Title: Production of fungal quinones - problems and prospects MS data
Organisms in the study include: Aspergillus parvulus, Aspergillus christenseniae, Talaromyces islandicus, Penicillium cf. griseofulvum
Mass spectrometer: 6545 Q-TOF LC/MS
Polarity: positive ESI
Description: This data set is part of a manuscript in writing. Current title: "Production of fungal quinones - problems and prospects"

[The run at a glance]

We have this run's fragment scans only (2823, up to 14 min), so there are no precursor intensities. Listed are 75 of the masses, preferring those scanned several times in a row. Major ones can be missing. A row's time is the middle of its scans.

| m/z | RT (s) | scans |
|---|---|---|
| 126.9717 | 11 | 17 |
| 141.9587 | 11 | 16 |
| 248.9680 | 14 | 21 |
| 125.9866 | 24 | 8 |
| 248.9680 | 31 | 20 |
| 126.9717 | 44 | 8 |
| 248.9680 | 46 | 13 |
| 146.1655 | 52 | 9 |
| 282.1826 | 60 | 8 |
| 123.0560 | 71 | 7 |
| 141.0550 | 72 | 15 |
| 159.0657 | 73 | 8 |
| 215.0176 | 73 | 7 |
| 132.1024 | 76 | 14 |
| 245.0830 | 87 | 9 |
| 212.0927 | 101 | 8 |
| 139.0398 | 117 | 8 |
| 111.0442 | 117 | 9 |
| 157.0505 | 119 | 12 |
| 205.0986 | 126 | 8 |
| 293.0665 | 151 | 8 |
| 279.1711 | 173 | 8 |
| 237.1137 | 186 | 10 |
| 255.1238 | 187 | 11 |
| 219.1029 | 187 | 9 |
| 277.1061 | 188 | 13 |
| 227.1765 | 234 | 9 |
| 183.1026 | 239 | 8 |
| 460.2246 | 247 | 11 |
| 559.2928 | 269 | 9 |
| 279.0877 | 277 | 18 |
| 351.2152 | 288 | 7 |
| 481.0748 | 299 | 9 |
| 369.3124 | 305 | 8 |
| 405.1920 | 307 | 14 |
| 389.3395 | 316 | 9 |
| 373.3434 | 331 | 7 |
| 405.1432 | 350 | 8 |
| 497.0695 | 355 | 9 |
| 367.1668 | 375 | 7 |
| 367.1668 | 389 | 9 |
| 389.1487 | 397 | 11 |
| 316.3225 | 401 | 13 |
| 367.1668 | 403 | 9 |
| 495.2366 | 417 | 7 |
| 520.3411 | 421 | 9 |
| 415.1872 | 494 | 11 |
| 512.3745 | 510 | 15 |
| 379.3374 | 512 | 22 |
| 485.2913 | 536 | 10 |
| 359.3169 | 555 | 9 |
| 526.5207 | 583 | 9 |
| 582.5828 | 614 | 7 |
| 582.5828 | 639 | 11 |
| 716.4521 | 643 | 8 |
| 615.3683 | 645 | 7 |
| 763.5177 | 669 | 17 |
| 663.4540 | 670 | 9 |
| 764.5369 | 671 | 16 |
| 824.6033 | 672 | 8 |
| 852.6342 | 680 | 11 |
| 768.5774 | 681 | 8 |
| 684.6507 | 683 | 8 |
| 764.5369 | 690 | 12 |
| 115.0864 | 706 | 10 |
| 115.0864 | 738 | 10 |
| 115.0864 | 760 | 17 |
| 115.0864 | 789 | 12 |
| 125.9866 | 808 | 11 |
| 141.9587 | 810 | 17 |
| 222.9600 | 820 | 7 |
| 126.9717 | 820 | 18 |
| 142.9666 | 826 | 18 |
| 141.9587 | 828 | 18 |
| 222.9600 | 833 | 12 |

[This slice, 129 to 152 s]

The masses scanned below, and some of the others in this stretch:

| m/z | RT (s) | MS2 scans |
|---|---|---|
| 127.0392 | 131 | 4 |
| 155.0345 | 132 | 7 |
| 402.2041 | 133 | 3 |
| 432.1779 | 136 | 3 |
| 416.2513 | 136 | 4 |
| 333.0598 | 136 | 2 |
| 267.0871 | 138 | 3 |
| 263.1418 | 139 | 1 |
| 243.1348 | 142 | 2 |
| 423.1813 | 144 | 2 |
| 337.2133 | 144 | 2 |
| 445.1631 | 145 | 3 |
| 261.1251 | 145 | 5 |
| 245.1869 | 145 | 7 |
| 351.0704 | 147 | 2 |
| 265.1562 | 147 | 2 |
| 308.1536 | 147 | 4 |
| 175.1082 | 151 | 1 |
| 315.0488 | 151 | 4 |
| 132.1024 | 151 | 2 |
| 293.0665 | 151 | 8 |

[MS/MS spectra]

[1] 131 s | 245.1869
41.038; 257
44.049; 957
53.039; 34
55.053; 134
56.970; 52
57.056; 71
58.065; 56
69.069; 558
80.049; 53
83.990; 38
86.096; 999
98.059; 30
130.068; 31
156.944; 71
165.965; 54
C12H25N2O3+; most likely C12H24N2O3 as [M+H]+. No structure assigned. Likely class: Carboxylic acids and derivatives.

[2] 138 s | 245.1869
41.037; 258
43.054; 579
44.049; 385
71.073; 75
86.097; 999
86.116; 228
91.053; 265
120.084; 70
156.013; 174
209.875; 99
Tentatively Leucylleucine, CC(C)CC(N)C(=O)NC(CC(C)C)C(=O)O or a related isomer (C12H24N2O3, [M+H]+). Likely class: Carboxylic acids and derivatives.

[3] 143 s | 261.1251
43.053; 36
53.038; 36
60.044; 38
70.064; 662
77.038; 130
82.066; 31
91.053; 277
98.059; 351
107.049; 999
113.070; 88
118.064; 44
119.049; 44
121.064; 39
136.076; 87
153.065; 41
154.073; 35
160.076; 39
[M+H]+ of C14H16N2O3. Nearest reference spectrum cyclo(tyrosyl-prolyl), O=C1C(Cc2ccc(O)cc2)N=C(O)C2CCCN12; the fit is partial, so an isomer is as likely.

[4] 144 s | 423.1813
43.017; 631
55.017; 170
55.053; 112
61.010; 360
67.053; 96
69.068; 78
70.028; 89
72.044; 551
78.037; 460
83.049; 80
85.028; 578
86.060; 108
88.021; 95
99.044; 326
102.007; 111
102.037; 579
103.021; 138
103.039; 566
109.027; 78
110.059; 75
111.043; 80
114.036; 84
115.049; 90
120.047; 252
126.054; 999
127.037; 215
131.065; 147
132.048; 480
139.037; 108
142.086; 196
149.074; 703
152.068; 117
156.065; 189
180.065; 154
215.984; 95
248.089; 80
C17H31N2O8S+; most likely C17H30N2O8S as [M+H]+. No structure assigned. A better scan would help confirm this.
Chance of each structure for C17H30N2O8S [M+H]+:
- CC(C)(CO)C(O)C(=O)NCCC(=O)NCCSC(=O)CC(O)CCC(=O)O: 9%
- CC(O)(CC(=O)O)CC(=O)SCCNC(=O)CCNC(=O)C(O)C(C)(C)CO (in silico): 5%
- other: 86%

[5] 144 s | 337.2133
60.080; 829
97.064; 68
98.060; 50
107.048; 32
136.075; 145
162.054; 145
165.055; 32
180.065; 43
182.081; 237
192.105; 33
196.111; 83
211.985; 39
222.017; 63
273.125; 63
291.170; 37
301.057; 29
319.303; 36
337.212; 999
Composition C18H29N2O4+; not identified further.

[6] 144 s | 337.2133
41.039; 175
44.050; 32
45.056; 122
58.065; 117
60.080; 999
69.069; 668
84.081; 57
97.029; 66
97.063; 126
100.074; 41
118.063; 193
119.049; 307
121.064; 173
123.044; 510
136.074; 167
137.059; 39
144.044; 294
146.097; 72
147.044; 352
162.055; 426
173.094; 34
Best ion formula, uncertain: C18H29N2O4+.

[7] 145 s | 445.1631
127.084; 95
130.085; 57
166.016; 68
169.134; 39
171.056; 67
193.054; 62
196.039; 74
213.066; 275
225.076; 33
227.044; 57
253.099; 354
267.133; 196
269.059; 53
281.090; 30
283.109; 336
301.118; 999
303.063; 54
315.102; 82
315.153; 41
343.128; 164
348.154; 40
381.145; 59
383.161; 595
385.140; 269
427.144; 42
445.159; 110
Appears at about the same time as scan 4, and the two masses fit one molecule, C17H30N2O8S, as [M+H]+ there and [M+Na]+ here. The ion is then C17H30N2NaO8S+.

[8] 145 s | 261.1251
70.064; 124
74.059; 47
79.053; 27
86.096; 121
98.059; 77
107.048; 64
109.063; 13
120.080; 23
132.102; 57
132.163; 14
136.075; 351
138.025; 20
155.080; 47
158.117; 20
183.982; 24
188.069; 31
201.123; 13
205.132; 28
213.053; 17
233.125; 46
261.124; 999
[M+H]+ of C14H16N2O3. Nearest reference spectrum cyclo(tyrosyl-prolyl), C1CCN2C(=O)C(Cc3ccc(O)cc3)N=C(O)C12; the fit is partial, so an isomer is as likely.

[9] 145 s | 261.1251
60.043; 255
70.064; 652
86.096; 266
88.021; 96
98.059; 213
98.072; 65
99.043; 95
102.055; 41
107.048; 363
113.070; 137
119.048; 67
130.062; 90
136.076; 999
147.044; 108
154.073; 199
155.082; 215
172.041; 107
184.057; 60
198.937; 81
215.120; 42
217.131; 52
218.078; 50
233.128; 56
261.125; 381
Level 3: C14H16N2O3 | [M+H]+ | cyclo(tyrosyl-prolyl) or isomer | O=C1C(Cc2ccc(O)cc2)N=C(O)C2CCCN12

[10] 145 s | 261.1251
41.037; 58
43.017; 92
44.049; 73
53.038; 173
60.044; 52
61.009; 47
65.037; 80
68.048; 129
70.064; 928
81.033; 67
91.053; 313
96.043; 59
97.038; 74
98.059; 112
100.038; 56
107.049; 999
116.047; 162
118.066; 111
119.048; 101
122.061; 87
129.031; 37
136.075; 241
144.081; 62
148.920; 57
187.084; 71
Likely cyclo(tyrosyl-prolyl), O=C1NC(Cc2ccc(O)cc2)C(=O)N2CCCC12 or a close isomer (C14H16N2O3, [M+H]+). Likely class: Carboxylic acids and derivatives.

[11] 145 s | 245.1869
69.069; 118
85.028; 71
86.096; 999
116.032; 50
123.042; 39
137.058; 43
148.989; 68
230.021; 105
C12H25N2O3+; most likely C12H24N2O3 as [M+H]+. No structure assigned.
Chance of each structure for C12H24N2O3 [M+H]+:
- Leucylleucine, CC(C)CC(N)C(=O)NC(CC(C)C)C(=O)O: 22%
- H-Ile-Leu-OH, CCC(C)C(N)C(=O)NC(CC(C)C)C(=O)O: 9%
- H-Leu-Ile-OH, CCC(C)C(NC(=O)C(N)CC(C)C)C(=O)O: 6%
- Isoleucylisoleucine, CCC(C)C(N)C(=O)NC(C(=O)O)C(C)CC: 6%
- other: 57%

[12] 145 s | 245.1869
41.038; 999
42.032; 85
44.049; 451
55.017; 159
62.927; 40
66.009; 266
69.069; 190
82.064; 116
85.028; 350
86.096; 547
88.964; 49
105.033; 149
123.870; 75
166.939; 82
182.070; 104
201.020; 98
Best ion formula, uncertain: C12H25N2O3+.

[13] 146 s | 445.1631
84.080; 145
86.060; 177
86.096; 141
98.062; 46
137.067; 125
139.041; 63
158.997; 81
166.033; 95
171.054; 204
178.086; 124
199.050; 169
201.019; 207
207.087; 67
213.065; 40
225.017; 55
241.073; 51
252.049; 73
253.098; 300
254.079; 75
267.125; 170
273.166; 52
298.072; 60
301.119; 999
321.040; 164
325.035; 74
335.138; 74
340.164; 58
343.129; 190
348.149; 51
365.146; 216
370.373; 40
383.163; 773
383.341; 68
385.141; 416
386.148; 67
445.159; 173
Comes out with scan 4, and together they fit one molecule, C17H30N2O8S, as [M+H]+ there and [M+Na]+ here. That would make the ion C17H30N2NaO8S+.

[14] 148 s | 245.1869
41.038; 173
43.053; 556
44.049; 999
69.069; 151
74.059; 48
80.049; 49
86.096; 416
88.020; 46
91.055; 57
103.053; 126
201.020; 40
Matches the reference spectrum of Leucylleucine. Formula C12H24N2O3, ion [M+H]+, structure O=C(O)C(CC(C)C)N=C(O)C(N)CC(C)C. Stereochemistry is not determined.

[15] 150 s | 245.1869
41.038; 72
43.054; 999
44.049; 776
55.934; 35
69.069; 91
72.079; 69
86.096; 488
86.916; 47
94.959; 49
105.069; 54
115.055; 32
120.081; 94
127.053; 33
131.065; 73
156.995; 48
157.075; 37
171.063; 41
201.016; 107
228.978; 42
C12H24N2O3, [M+H]+: Leucylleucine or an isomer (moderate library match). CC(C)CC(N)C(O)=NC(CC(C)C)C(=O)O

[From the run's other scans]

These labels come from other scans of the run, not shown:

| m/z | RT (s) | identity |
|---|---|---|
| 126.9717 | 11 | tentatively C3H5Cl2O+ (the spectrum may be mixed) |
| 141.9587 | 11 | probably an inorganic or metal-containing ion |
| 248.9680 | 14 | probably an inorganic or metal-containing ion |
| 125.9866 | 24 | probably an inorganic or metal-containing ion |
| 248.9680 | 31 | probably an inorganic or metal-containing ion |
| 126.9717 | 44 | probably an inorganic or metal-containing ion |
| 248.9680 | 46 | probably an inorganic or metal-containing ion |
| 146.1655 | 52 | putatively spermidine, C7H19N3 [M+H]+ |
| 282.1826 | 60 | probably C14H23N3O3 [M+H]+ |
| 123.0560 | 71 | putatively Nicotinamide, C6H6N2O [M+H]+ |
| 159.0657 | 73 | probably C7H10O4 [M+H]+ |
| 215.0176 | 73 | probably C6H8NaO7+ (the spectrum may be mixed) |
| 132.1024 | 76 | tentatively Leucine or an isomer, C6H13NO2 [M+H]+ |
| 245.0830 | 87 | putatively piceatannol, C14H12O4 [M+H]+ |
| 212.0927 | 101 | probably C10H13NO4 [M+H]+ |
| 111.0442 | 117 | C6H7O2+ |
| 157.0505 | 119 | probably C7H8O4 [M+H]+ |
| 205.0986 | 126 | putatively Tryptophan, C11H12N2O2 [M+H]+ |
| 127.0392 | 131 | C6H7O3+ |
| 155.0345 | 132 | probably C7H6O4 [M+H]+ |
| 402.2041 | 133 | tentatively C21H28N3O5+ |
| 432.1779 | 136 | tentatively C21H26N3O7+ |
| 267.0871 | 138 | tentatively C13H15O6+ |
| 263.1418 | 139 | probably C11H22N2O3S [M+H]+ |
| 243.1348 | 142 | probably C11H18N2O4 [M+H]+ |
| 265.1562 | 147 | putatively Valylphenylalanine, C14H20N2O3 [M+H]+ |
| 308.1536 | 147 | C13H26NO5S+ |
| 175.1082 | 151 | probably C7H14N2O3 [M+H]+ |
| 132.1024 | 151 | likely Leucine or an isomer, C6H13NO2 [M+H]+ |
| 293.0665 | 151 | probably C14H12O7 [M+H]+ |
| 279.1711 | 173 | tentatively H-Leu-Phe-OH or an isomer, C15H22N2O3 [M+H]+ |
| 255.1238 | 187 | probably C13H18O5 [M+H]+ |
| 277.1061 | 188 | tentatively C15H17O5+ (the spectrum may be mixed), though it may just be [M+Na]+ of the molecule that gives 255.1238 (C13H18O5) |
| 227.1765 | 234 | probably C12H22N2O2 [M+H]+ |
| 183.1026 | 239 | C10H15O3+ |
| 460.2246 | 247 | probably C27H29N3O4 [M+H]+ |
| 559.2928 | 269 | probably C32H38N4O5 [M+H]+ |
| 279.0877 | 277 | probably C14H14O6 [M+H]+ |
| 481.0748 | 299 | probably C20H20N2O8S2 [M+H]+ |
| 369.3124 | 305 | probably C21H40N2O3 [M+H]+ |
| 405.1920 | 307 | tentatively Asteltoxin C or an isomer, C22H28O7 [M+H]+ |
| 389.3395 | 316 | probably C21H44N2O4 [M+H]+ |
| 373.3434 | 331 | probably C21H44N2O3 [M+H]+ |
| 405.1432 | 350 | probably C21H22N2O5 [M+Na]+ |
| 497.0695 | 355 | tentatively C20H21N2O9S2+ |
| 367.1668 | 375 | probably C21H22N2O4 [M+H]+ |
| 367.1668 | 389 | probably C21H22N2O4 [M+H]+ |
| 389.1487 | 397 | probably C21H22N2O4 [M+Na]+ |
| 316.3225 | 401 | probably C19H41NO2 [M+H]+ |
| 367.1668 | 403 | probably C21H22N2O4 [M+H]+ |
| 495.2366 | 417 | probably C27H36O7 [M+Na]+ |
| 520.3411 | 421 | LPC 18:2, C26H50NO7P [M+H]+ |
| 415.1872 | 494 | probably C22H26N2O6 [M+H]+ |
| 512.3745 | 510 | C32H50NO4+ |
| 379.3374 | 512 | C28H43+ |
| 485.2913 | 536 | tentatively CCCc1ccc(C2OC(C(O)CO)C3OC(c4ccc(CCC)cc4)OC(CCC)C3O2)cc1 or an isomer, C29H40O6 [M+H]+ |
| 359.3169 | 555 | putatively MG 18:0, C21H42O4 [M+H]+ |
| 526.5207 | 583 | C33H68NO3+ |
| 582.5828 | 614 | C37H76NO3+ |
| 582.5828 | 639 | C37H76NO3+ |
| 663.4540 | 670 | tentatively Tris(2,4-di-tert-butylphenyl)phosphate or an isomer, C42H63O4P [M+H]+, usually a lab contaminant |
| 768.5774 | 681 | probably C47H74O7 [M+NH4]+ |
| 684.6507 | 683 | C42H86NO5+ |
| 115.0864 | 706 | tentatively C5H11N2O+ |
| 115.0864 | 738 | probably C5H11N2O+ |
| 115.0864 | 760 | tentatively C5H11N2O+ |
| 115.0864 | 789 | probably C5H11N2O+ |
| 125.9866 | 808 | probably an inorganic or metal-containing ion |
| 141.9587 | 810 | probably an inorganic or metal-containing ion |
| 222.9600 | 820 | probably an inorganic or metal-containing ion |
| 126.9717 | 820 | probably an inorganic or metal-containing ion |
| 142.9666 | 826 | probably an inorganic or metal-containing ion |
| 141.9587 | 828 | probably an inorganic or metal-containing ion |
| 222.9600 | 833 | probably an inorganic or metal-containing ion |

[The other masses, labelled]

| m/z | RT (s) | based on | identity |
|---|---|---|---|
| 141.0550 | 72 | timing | probably [M+H-H2O]+ of the molecule that gives 159.0657 (C7H10O4) |
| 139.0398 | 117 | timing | probably [M+H-H2O]+ of the molecule that gives 157.0505 (C7H8O4) |
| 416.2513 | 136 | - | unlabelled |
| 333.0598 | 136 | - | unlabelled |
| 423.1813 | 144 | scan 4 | probably C17H30N2O8S [M+H]+ |
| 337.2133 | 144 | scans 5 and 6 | C18H29N2O4+ |
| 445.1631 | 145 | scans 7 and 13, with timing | probably [M+Na]+ of the molecule that gives 423.1813 (C17H30N2O8S) |
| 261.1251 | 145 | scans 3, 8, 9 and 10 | likely cyclo(tyrosyl-prolyl) or an isomer, C14H16N2O3 [M+H]+ |
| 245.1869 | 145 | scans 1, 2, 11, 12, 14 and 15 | putatively Leucylleucine or an isomer, C12H24N2O3 [M+H]+ |
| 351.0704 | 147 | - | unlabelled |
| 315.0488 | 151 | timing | probably [M+Na]+ of the molecule that gives 293.0665 (C14H12O7) |
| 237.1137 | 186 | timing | probably [M+H-H2O]+ of the molecule that gives 255.1238 (C13H18O5) |
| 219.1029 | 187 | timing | probably [M+H-2H2O]+ of the molecule that gives 255.1238 (C13H18O5) |
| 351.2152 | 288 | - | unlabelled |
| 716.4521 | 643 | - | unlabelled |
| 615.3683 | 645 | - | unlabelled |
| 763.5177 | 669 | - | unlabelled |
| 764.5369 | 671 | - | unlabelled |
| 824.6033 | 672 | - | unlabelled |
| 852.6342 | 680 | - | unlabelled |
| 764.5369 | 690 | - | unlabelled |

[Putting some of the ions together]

- At 73 s, 2 masses probably come from one molecule, C7H10O4: 159.0657 [M+H]+ and 141.0550 [M+H-H2O]+.
- At 119 s, 2 masses probably come from one molecule, C7H8O4: 157.0505 [M+H]+ and 139.0398 [M+H-H2O]+.
- At 144 s, 2 masses probably come from one molecule, C17H30N2O8S: 423.1813 [M+H]+ and 445.1631 [M+Na]+.
- At 151 s, 2 masses probably come from one molecule, C14H12O7: 293.0665 [M+H]+ and 315.0488 [M+Na]+.
- At 187 s, 3 masses probably come from one molecule, C13H18O5: 255.1238 [M+H]+, 237.1137 [M+H-H2O]+ and 219.1029 [M+H-2H2O]+.